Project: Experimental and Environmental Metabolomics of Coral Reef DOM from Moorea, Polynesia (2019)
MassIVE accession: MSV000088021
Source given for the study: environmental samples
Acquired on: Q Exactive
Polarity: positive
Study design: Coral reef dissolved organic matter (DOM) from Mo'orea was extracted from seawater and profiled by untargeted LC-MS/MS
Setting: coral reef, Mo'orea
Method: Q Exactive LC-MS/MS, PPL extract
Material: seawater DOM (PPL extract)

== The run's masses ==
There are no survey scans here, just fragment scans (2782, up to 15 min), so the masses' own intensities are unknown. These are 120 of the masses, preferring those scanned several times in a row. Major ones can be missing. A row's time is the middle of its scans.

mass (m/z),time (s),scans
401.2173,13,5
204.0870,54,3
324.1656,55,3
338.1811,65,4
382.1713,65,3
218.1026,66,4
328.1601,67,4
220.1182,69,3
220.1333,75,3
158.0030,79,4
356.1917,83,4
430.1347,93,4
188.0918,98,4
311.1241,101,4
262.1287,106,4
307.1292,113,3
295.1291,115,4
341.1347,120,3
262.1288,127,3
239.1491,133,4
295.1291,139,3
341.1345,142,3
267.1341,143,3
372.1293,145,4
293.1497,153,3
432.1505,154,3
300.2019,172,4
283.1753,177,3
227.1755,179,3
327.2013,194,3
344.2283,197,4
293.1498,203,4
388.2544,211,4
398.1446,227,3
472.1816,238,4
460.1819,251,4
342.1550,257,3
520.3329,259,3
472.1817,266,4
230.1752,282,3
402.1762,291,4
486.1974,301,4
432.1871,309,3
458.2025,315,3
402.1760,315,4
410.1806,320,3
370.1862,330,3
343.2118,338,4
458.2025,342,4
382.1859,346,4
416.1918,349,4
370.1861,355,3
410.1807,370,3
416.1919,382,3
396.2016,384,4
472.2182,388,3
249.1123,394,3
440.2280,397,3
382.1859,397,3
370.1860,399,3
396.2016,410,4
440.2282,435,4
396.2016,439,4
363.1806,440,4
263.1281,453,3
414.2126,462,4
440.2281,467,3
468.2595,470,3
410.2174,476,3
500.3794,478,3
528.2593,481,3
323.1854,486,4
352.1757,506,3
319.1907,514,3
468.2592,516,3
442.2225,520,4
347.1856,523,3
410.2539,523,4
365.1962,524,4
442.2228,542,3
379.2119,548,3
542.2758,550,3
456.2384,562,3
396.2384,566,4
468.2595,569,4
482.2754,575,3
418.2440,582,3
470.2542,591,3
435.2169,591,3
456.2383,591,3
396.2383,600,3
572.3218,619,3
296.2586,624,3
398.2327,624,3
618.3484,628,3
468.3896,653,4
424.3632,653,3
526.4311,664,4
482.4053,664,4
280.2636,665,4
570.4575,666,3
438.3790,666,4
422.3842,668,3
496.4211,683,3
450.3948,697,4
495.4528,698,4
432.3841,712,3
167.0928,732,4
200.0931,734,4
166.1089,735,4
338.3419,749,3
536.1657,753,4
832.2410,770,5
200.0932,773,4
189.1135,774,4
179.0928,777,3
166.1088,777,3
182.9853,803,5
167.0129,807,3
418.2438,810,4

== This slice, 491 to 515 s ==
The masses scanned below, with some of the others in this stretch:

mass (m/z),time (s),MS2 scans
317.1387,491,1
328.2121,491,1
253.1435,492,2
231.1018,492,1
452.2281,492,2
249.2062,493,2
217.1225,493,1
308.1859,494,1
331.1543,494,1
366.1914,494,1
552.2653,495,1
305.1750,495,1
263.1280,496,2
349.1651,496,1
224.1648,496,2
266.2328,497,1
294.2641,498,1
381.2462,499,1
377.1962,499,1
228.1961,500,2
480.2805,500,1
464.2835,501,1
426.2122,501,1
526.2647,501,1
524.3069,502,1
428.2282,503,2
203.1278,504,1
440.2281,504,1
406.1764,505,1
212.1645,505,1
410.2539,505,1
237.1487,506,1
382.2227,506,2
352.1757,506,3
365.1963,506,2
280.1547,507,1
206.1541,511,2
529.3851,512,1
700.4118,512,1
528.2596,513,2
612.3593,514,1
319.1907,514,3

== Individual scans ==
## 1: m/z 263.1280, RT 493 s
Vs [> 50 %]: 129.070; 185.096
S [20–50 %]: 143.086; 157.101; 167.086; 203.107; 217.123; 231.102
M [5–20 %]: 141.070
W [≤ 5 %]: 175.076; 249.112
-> The ion is C15H19O4+. Estimated probability 1.00.
Peak formulas, by exact mass:
  129.070 = C10H9+ (C5H10O4 lost)
  141.070 = C11H9+ (C4H10O4 lost)
  143.086 = C11H11+ (C4H8O4 lost)
  157.101 = C12H13+ (C3H6O4 lost)
  167.086 = C13H11+
  185.096 = C13H13O+ (C2H6O3 lost)
  203.107 = C13H15O2+ (C2H4O2 lost)
  217.123 = C14H17O2+ (CH2O2 lost)
  231.102 = C14H15O3+ (CH4O lost)
  249.112 = C14H17O4+ (CH2 lost)

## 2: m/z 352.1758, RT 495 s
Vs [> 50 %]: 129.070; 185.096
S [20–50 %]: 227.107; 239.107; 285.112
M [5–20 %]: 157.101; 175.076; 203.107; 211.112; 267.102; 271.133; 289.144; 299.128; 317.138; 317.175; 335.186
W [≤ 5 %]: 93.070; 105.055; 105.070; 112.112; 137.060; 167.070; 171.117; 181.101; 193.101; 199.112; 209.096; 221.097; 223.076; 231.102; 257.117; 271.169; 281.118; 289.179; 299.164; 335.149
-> The ion is C18H26NO6+. Estimated probability 1.00.
Peak formulas, by exact mass:
  129.070 = C10H9+
  157.101 = C12H13+ (C6H13NO6 lost)
  175.076 = C11H11O2+ (C7H15NO4 lost)
  185.096 = C13H13O+ (C5H13NO5 lost)
  203.107 = C13H15O2+ (C5H11NO4 lost)
  209.096 = C15H13O+
  211.112 = C15H15O+
  227.107 = C15H15O2+
  239.107 = C16H15O2+
  257.117 = C16H17O3+
  267.102 = C17H15O3+
  271.133 = C17H19O3+
  285.112 = C17H17O4+
  289.144 = C17H21O4+ (CH5NO2 lost)
  299.128 = C18H19O4+ (2 H2O + NH3 lost)
  317.138 = C18H21O5+ (H2O + NH3 lost)
  335.149 = C18H23O6+ (NH3 lost)

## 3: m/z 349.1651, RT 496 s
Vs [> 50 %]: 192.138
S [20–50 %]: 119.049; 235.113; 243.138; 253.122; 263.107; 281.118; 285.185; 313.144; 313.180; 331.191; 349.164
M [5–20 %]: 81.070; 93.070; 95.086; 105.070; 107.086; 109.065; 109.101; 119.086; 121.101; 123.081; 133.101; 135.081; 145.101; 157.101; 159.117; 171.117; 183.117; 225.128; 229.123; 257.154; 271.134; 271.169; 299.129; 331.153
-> Likely formula C19H24O6 ([M+H]+, ion C19H25O6+). Estimated probability 0.85.
Peak formulas, by exact mass:
  81.070 = C6H9+
  93.070 = C7H9+
  95.086 = C7H11+
  105.070 = C8H9+
  107.086 = C8H11+
  109.065 = C7H9O+
  109.101 = C8H13+
  119.049 = C8H7O+
  119.086 = C9H11+
  121.101 = C9H13+
  123.081 = C8H11O+
  133.101 = C10H13+
  135.081 = C9H11O+
  145.101 = C11H13+
  157.101 = C12H13+ (C7H12O6 lost)
  159.117 = C12H15+ (C7H10O6 lost)
  171.117 = C13H15+ (C6H10O6 lost)
  183.117 = C14H15+ (C5H10O6 lost)
  225.128 = C16H17O+ (C3H8O5 lost)
  229.123 = C15H17O2+ (C4H8O4 lost)
  235.113 = C17H15O+
  243.138 = C16H19O2+ (C3H6O4 lost)
  253.122 = C17H17O2+
  257.154 = C17H21O2+ (C2H4O4 lost)
  263.107 = C18H15O2+
  271.134 = C17H19O3+ (C2H6O3 lost)
  271.169 = C18H23O2+ (CH2O4 lost)
  281.118 = C18H17O3+
  299.129 = C18H19O4+
  313.144 = C19H21O4+ (2 H2O lost)
  331.153 = C19H23O5+ (H2O lost)
  349.164 = C19H25O6+ precursor

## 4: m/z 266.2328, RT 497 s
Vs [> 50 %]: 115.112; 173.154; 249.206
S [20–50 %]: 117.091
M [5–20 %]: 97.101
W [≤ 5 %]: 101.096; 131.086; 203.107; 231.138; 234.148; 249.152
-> Likely Tri(propylene glycol) butyl ether, CCCCOCC(C)OCC(C)OCC(C)O (C13H28O4, [M+NH4]+). Estimated probability 0.71.
Ranked candidates for C13H28O4 [M+NH4]+:
  Tri(propylene glycol) butyl ether, CCCCOCC(C)OCC(C)OCC(C)O 71%
  3-[3-(3-butoxypropoxy)propoxy]propan-1-ol, CCCCOCCCOCCCOCCCO 8%
  something else 21%
Peak formulas, by exact mass:
  97.101 = C7H13+
  101.096 = C6H13O+
  115.112 = C7H15O+ from *C(C)COCCCC
  117.091 = C6H13O2+ from *CC(C)OCC(C)O
  173.154 = C10H21O2+ from *C(C)COC(C)COCCCC
  249.206 = C13H29O4+ (NH3 lost)

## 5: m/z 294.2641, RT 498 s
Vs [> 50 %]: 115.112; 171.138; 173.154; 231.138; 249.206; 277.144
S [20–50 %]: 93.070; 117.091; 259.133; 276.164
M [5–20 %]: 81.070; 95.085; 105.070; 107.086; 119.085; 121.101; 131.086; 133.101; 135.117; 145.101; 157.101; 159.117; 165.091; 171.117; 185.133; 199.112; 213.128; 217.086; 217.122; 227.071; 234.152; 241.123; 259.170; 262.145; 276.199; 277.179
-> Likely formula C15H32O4 ([M+NH4]+, ion C15H36NO4+). Much of the strong signal is not assigned to this ion.

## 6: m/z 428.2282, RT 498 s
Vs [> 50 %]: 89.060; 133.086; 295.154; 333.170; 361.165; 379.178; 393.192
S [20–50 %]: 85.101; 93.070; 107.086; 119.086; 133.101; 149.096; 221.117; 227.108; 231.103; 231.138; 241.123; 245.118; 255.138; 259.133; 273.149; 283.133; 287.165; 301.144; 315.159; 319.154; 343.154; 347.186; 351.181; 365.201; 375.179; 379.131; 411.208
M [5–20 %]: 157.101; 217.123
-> Likely formula C21H30O8 ([M+NH4]+, ion C21H34NO8+). Estimated probability 0.90.
Peak formulas, by exact mass:
  85.101 = C6H13+
  89.060 = C4H9O2+
  93.070 = C7H9+
  107.086 = C8H11+
  119.086 = C9H11+
  133.086 = C6H13O3+
  133.101 = C10H13+
  149.096 = C10H13O+
  157.101 = C12H13+
  217.123 = C14H17O2+
  221.117 = C13H17O3+
  227.108 = C15H15O2+
  231.103 = C14H15O3+
  231.138 = C15H19O2+ (C6H15NO6 lost)
  283.133 = C18H19O3+
  287.165 = C18H23O3+
  295.154 = C16H23O5+ (C5H11NO3 lost)
  301.144 = C18H21O4+
  315.159 = C19H23O4+
  319.154 = C18H23O5+
  333.170 = C19H25O5+
  343.154 = C20H23O5+
  347.186 = C20H27O5+
  351.181 = C19H27O6+ (C2H7NO2 lost)
  361.165 = C20H25O6+
  393.192 = C21H29O7+ (H2O + NH3 lost)

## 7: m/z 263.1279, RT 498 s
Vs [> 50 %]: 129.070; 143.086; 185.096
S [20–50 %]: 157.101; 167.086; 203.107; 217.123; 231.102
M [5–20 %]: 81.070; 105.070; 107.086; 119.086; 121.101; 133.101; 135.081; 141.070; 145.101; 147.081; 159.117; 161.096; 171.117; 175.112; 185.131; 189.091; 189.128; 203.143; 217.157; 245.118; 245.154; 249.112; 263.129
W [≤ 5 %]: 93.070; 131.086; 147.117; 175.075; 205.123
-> The ion is C15H19O4+. Estimated probability 1.00.
Peak formulas, by exact mass:
  81.070 = C6H9+ (C9H10O4 lost)
  93.070 = C7H9+ (C8H10O4 lost)
  105.070 = C8H9+ (C7H10O4 lost)
  107.086 = C8H11+ (C7H8O4 lost)
  119.086 = C9H11+ (C6H8O4 lost)
  121.101 = C9H13+ (C6H6O4 lost)
  129.070 = C10H9+ (C5H10O4 lost)
  131.086 = C10H11+ (C5H8O4 lost)
  133.101 = C10H13+ (C5H6O4 lost)
  135.081 = C9H11O+ (C6H8O3 lost)
  141.070 = C11H9+ (C4H10O4 lost)
  143.086 = C11H11+ (C4H8O4 lost)
  145.101 = C11H13+ (C4H6O4 lost)
  147.081 = C10H11O+ (C5H8O3 lost)
  147.117 = C11H15+ (C4H4O4 lost)
  157.101 = C12H13+ (C3H6O4 lost)
  159.117 = C12H15+ (C3H4O4 lost)
  161.096 = C11H13O+ (C4H6O3 lost)
  167.086 = C13H11+
  171.117 = C13H15+ (C2H4O4 lost)
  175.075 = C11H11O2+ (C4H8O2 lost)
  175.112 = C12H15O+ (C3H4O3 lost)
  185.096 = C13H13O+ (C2H6O3 lost)
  189.091 = C12H13O2+ (C3H6O2 lost)
  189.128 = C13H17O+ (C2H2O3 lost)
  203.107 = C13H15O2+ (C2H4O2 lost)
  205.123 = C13H17O2+ (C2H2O2 lost)
  217.123 = C14H17O2+ (CH2O2 lost)
  231.102 = C14H15O3+ (CH4O lost)
  245.118 = C15H17O3+ (H2O lost)
  249.112 = C14H17O4+ (CH2 lost)
  263.129 = C15H19O4+ precursor

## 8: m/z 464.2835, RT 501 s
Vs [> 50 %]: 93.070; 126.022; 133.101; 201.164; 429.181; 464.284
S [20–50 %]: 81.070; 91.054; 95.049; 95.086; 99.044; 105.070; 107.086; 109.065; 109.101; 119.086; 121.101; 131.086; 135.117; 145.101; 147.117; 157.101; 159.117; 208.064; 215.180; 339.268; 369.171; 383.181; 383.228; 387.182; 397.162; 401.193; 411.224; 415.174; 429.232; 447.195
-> Likely Taurochenodeoxycholic acid, CC(CCC(=O)NCCS(=O)(=O)O)C1CCC2C3C(O)CC4CC(O)CCC4(C)C3CCC12C or a close isomer (C26H45NO6S, [M+H-2H2O]+). Estimated probability 0.73.
Peak formulas, by exact mass:
  81.070 = C6H9+
  91.054 = C7H7+
  93.070 = C7H9+
  95.049 = C6H7O+
  95.086 = C7H11+
  99.044 = C5H7O2+
  105.070 = C8H9+
  107.086 = C8H11+
  109.065 = C7H9O+
  109.101 = C8H13+
  119.086 = C9H11+
  121.101 = C9H13+
  126.022 = C2H8NO3S+
  131.086 = C10H11+
  133.101 = C10H13+
  135.117 = C10H15+
  145.101 = C11H13+
  147.117 = C11H15+
  157.101 = C12H13+
  159.117 = C12H15+
  201.164 = C15H21+
  208.064 = C7H14NO4S+
  215.180 = C16H23+
  339.268 = C24H35O+ (C2H7NO3S lost)
  383.228 = C24H33NOS+•
  464.284 = C26H42NO4S+ precursor

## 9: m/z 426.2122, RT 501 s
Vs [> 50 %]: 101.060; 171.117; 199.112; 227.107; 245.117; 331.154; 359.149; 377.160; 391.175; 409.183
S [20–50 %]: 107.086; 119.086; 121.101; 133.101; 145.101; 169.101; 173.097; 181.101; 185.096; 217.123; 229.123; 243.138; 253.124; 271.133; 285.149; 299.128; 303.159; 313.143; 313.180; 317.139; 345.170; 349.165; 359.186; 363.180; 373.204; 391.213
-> Likely formula C21H28O8 ([M+NH4]+, ion C21H32NO8+). Estimated probability 0.91.
Peak formulas, by exact mass:
  101.060 = C5H9O2+
  107.086 = C8H11+
  119.086 = C9H11+
  121.101 = C9H13+
  133.101 = C10H13+
  145.101 = C11H13+
  169.101 = C13H13+
  171.117 = C13H15+
  173.097 = C12H13O+
  181.101 = C14H13+
  185.096 = C13H13O+
  199.112 = C14H15O+
  217.123 = C14H17O2+
  227.107 = C15H15O2+
  229.123 = C15H17O2+ (C6H15NO6 lost)
  243.138 = C16H19O2+ (C5H13NO6 lost)
  245.117 = C15H17O3+ (C6H15NO5 lost)
  285.149 = C18H21O3+
  299.128 = C18H19O4+
  303.159 = C18H23O4+ (C3H9NO4 lost)
  313.143 = C19H21O4+
  313.180 = C20H25O3+
  317.139 = C18H21O5+
  331.154 = C19H23O5+
  345.170 = C20H25O5+
  349.165 = C19H25O6+ (C2H7NO2 lost)
  359.149 = C20H23O6+
  363.180 = C20H27O6+ (CH5NO2 lost)
  377.160 = C20H25O7+
  391.175 = C21H27O7+ (H2O + NH3 lost)

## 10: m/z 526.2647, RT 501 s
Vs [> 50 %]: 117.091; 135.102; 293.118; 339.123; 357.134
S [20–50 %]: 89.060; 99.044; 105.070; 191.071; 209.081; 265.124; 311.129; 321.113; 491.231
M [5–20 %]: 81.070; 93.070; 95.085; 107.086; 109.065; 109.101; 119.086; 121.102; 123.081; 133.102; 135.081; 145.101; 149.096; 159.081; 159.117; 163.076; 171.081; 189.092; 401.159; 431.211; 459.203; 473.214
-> Likely formula C26H36O10 ([M+NH4]+, ion C26H40NO10+). This scan alone may not settle the call. Estimated probability 0.91.
Peak formulas, by exact mass:
  81.070 = C6H9+
  89.060 = C4H9O2+
  93.070 = C7H9+
  95.085 = C7H11+
  99.044 = C5H7O2+
  105.070 = C8H9+
  107.086 = C8H11+
  109.065 = C7H9O+
  109.101 = C8H13+
  117.091 = C6H13O2+
  119.086 = C9H11+
  121.102 = C9H13+
  123.081 = C8H11O+
  133.102 = C10H13+
  135.081 = C9H11O+
  135.102 = C6H15O3+
  145.101 = C11H13+
  149.096 = C10H13O+
  159.081 = C11H11O+
  159.117 = C12H15+
  163.076 = C10H11O2+
  171.081 = C12H11O+
  189.092 = C12H13O2+
  191.071 = C11H11O3+
  209.081 = C11H13O4+
  459.203 = C25H31O8+

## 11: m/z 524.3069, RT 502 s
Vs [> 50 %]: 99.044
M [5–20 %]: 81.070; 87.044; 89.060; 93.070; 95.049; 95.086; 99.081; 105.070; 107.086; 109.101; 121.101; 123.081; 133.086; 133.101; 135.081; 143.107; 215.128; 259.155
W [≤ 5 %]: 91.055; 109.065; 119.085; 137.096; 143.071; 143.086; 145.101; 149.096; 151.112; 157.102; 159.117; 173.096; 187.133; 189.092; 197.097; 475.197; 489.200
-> Likely formula C24H42O11 ([M+NH4]+, ion C24H46NO11+). This scan alone may not settle the call. Estimated probability 0.92.
Peak formulas, by exact mass:
  81.070 = C6H9+
  87.044 = C4H7O2+
  89.060 = C4H9O2+
  91.055 = C7H7+
  93.070 = C7H9+
  95.049 = C6H7O+
  95.086 = C7H11+
  99.044 = C5H7O2+
  99.081 = C6H11O+
  105.070 = C8H9+
  107.086 = C8H11+
  109.065 = C7H9O+
  109.101 = C8H13+
  119.085 = C9H11+
  121.101 = C9H13+
  123.081 = C8H11O+
  133.086 = C6H13O3+
  133.101 = C10H13+
  135.081 = C9H11O+
  137.096 = C9H13O+
  143.071 = C7H11O3+
  143.086 = C11H11+
  143.107 = C8H15O2+
  145.101 = C11H13+
  149.096 = C10H13O+
  151.112 = C10H15O+
  157.102 = C12H13+
  159.117 = C12H15+
  173.096 = C12H13O+
  187.133 = C10H19O3+
  189.092 = C12H13O2+
  215.128 = C11H19O4+
  259.155 = C13H23O5+

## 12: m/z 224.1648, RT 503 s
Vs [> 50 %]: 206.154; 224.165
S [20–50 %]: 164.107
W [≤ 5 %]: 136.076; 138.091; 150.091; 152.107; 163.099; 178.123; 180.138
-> Likely formula C13H21NO2 ([M+H]+, ion C13H22NO2+). Estimated probability 0.86.
Peak formulas, by exact mass:
  152.107 = C9H14NO+ (C4H8O lost)
  164.107 = C10H14NO+ (C3H8O lost)
  178.123 = C11H16NO+ (C2H6O lost)
  206.154 = C13H20NO+ (H2O lost)
  224.165 = C13H22NO2+ precursor

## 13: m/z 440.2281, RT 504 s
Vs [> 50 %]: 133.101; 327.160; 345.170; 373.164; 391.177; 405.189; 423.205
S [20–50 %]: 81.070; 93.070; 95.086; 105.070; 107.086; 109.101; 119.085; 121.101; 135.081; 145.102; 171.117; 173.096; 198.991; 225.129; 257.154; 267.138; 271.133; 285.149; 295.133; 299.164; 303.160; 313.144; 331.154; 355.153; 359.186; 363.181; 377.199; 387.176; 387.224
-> Likely formula C22H30O8 ([M+NH4]+, ion C22H34NO8+). Estimated probability 0.97.
Peak formulas, by exact mass:
  81.070 = C6H9+
  93.070 = C7H9+
  95.086 = C7H11+
  105.070 = C8H9+
  107.086 = C8H11+
  109.101 = C8H13+
  119.085 = C9H11+
  121.101 = C9H13+
  133.101 = C10H13+
  135.081 = C9H11O+
  145.102 = C11H13+
  171.117 = C13H15+
  173.096 = C12H13O+
  257.154 = C17H21O2+ (C5H13NO6 lost)
  295.133 = C19H19O3+
  299.164 = C19H23O3+
  303.160 = C18H23O4+ (C4H11NO4 lost)
  313.144 = C19H21O4+
  327.160 = C20H23O4+
  331.154 = C19H23O5+
  345.170 = C20H25O5+
  359.186 = C21H27O5+
  363.181 = C20H27O6+ (C2H7NO2 lost)
  373.164 = C21H25O6+

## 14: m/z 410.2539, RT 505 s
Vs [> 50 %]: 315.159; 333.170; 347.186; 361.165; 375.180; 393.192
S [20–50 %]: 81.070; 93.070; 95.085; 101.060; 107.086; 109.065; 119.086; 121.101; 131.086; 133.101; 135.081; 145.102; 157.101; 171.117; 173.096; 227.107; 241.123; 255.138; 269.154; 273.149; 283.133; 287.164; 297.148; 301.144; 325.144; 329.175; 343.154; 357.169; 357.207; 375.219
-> Likely formula C22H32O6 ([M+NH4]+, ion C22H36NO6+). Estimated probability 0.94.
Peak formulas, by exact mass:
  81.070 = C6H9+
  93.070 = C7H9+
  95.085 = C7H11+
  101.060 = C5H9O2+
  107.086 = C8H11+
  109.065 = C7H9O+
  119.086 = C9H11+
  121.101 = C9H13+
  131.086 = C10H11+
  133.101 = C10H13+
  135.081 = C9H11O+
  145.102 = C11H13+
  157.101 = C12H13+
  171.117 = C13H15+
  173.096 = C12H13O+
  297.148 = C19H21O3+
  315.159 = C19H23O4+
  329.175 = C20H25O4+
  333.170 = C19H25O5+
  347.186 = C20H27O5+
  357.207 = C22H29O4+ (2 H2O + NH3 lost)

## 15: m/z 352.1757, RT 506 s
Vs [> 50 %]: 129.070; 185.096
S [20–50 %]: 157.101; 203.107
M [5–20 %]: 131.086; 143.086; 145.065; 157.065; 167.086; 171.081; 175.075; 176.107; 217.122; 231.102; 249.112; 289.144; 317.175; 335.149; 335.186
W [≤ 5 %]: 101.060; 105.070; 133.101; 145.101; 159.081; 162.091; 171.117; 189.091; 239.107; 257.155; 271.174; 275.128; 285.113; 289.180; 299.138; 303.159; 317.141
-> Likely formula C18H22O6 ([M+NH4]+, ion C18H26NO6+). Estimated probability 0.97.
Peak formulas, by exact mass:
  129.070 = C10H9+
  131.086 = C10H11+
  143.086 = C11H11+
  145.065 = C10H9O+
  157.065 = C11H9O+ (C7H17NO5 lost)
  157.101 = C12H13+ (C6H13NO6 lost)
  159.081 = C11H11O+ (C7H15NO5 lost)
  162.091 = C10H12NO+ (C8H14O5 lost)
  167.086 = C13H11+
  171.081 = C12H11O+ (C6H15NO5 lost)
  175.075 = C11H11O2+ (C7H15NO4 lost)
  176.107 = C11H14NO+ (C7H12O5 lost)
  185.096 = C13H13O+ (C5H13NO5 lost)
  203.107 = C13H15O2+ (C5H11NO4 lost)
  217.122 = C14H17O2+ (C4H9NO4 lost)
  231.102 = C14H15O3+ (C4H11NO3 lost)
  249.112 = C14H17O4+ (C4H9NO2 lost)
  285.113 = C17H17O4+
  289.144 = C17H21O4+ (CH5NO2 lost)
  335.149 = C18H23O6+ (NH3 lost)

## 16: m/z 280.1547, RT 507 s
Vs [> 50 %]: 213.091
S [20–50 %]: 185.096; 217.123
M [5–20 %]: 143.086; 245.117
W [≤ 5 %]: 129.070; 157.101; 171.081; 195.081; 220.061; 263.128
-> The ion is C15H22NO4+. Estimated probability 1.00.
Peak formulas, by exact mass:
  143.086 = C11H11+ (C4H11NO4 lost)
  157.101 = C12H13+ (C3H9NO4 lost)
  171.081 = C12H11O+
  185.096 = C13H13O+
  213.091 = C14H13O2+
  217.123 = C14H17O2+ (CH5NO2 lost)
  245.117 = C15H17O3+ (H2O + NH3 lost)

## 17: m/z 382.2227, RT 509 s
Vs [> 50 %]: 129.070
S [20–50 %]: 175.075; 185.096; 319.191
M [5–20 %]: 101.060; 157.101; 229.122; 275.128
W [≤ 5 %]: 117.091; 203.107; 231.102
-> Likely formula C20H28O6 ([M+NH4]+, ion C20H32NO6+). Estimated probability 0.97.
Peak formulas, by exact mass:
  101.060 = C5H9O2+
  117.091 = C6H13O2+
  129.070 = C10H9+
  157.101 = C12H13+
  175.075 = C11H11O2+
  185.096 = C13H13O+
  319.191 = C19H27O4+ (CH5NO2 lost)

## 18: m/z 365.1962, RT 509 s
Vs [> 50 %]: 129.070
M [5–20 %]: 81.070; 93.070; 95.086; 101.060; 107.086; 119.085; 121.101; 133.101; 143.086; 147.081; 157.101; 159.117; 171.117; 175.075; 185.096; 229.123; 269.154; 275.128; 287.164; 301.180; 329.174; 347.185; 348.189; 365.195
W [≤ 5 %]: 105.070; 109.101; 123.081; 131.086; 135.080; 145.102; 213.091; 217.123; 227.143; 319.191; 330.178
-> The ion is C20H29O6+. Estimated probability 1.00.
Peak formulas, by exact mass:
  81.070 = C6H9+
  93.070 = C7H9+
  95.086 = C7H11+
  101.060 = C5H9O2+
  105.070 = C8H9+
  107.086 = C8H11+
  109.101 = C8H13+
  119.085 = C9H11+
  121.101 = C9H13+
  123.081 = C8H11O+
  129.070 = C10H9+
  131.086 = C10H11+
  133.101 = C10H13+
  135.080 = C9H11O+
  143.086 = C11H11+
  145.102 = C11H13+
  147.081 = C10H11O+
  157.101 = C12H13+
  159.117 = C12H15+
  171.117 = C13H15+ (C7H14O6 lost)
  175.075 = C11H11O2+ (C9H18O4 lost)
  185.096 = C13H13O+ (C7H16O5 lost)
  217.123 = C14H17O2+ (C6H12O4 lost)
  227.143 = C16H19O+ (C4H10O5 lost)
  229.123 = C15H17O2+ (C5H12O4 lost)
  269.154 = C18H21O2+
  275.128 = C16H19O4+ (C4H10O2 lost)
  287.164 = C18H23O3+ (C2H6O3 lost)
  301.180 = C19H25O3+ (CH2O2 + H2O lost)
  319.191 = C19H27O4+ (CH2O2 lost)
  329.174 = C20H25O4+ (2 H2O lost)
  347.185 = C20H27O5+ (H2O lost)
  365.195 = C20H29O6+ precursor

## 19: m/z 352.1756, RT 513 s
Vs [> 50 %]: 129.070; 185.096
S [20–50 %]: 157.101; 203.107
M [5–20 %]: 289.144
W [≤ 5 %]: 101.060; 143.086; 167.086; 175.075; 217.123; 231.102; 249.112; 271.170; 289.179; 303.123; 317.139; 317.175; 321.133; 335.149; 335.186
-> The ion is C18H26NO6+. Estimated probability 1.00.
Peak formulas, by exact mass:
  129.070 = C10H9+
  157.101 = C12H13+ (C6H13NO6 lost)
  167.086 = C13H11+
  185.096 = C13H13O+ (C5H13NO5 lost)
  203.107 = C13H15O2+ (C5H11NO4 lost)
  289.144 = C17H21O4+ (CH5NO2 lost)
  335.149 = C18H23O6+ (NH3 lost)

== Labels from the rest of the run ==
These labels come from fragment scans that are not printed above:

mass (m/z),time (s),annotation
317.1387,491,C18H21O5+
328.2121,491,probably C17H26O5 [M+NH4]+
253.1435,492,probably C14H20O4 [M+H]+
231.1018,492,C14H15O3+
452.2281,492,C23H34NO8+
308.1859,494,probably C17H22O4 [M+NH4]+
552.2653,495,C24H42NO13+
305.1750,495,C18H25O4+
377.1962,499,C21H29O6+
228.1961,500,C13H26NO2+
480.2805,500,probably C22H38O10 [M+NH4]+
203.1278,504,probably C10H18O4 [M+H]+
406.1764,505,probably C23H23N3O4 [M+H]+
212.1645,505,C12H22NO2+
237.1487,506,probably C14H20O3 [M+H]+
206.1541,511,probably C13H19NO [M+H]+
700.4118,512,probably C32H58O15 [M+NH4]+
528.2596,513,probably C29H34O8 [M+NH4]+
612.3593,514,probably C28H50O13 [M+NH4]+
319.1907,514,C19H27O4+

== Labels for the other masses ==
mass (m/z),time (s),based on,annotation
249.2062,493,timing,"probably [M+H]+ of the molecule that gives 266.2328 (likely Tri(propylene glycol) butyl ether), usually a lab contaminant"
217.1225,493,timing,probably [M+H-2H2O]+ of the molecule that gives 253.1435 (C14H20O4)
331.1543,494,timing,probably [M+H-H2O]+ of the molecule that gives 349.1651 (C19H24O6)
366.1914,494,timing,probably [M+NH4]+ of the molecule that gives 349.1651 (C19H24O6)
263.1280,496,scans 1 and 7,C15H19O4+
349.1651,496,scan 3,probably C19H24O6 [M+H]+
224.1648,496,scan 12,probably C13H21NO2 [M+H]+
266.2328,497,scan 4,"likely Tri(propylene glycol) butyl ether, C13H28O4 [M+NH4]+, usually a lab contaminant"
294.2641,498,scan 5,probably C15H32O4 [M+NH4]+ (the spectrum may be mixed)
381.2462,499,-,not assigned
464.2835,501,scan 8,"likely Taurochenodeoxycholic acid or an isomer, C26H45NO6S [M+H-2H2O]+"
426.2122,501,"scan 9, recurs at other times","probably C21H28O8 [M+NH4]+ (perhaps background, or a peak's tail)"
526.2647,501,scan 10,probably C26H36O10 [M+NH4]+
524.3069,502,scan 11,probably C24H42O11 [M+NH4]+
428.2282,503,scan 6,probably C21H30O8 [M+NH4]+
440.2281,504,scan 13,probably C22H30O8 [M+NH4]+
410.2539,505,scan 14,probably C22H32O6 [M+NH4]+
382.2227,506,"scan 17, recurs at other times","probably C20H28O6 [M+NH4]+ (perhaps background, or a peak's tail)"
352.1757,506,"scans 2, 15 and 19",probably C18H22O6 [M+NH4]+
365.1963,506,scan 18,C20H29O6+
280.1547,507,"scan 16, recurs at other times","C15H22NO4+ (perhaps background, or a peak's tail)"
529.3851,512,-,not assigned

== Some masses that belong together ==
- At 492 s, 2 masses probably come from one molecule, C14H20O4: 253.1435 [M+H]+ and 217.1225 [M+H-2H2O]+.
- At 496 s, 3 masses probably come from one molecule, C19H24O6: 349.1651 [M+H]+, 366.1914 [M+NH4]+ and 331.1543 [M+H-H2O]+.
- At 497 s, 2 masses probably come from one molecule, likely Tri(propylene glycol) butyl ether (C13H28O4), usually a lab contaminant: 266.2328 [M+NH4]+ and 249.2062 [M+H]+.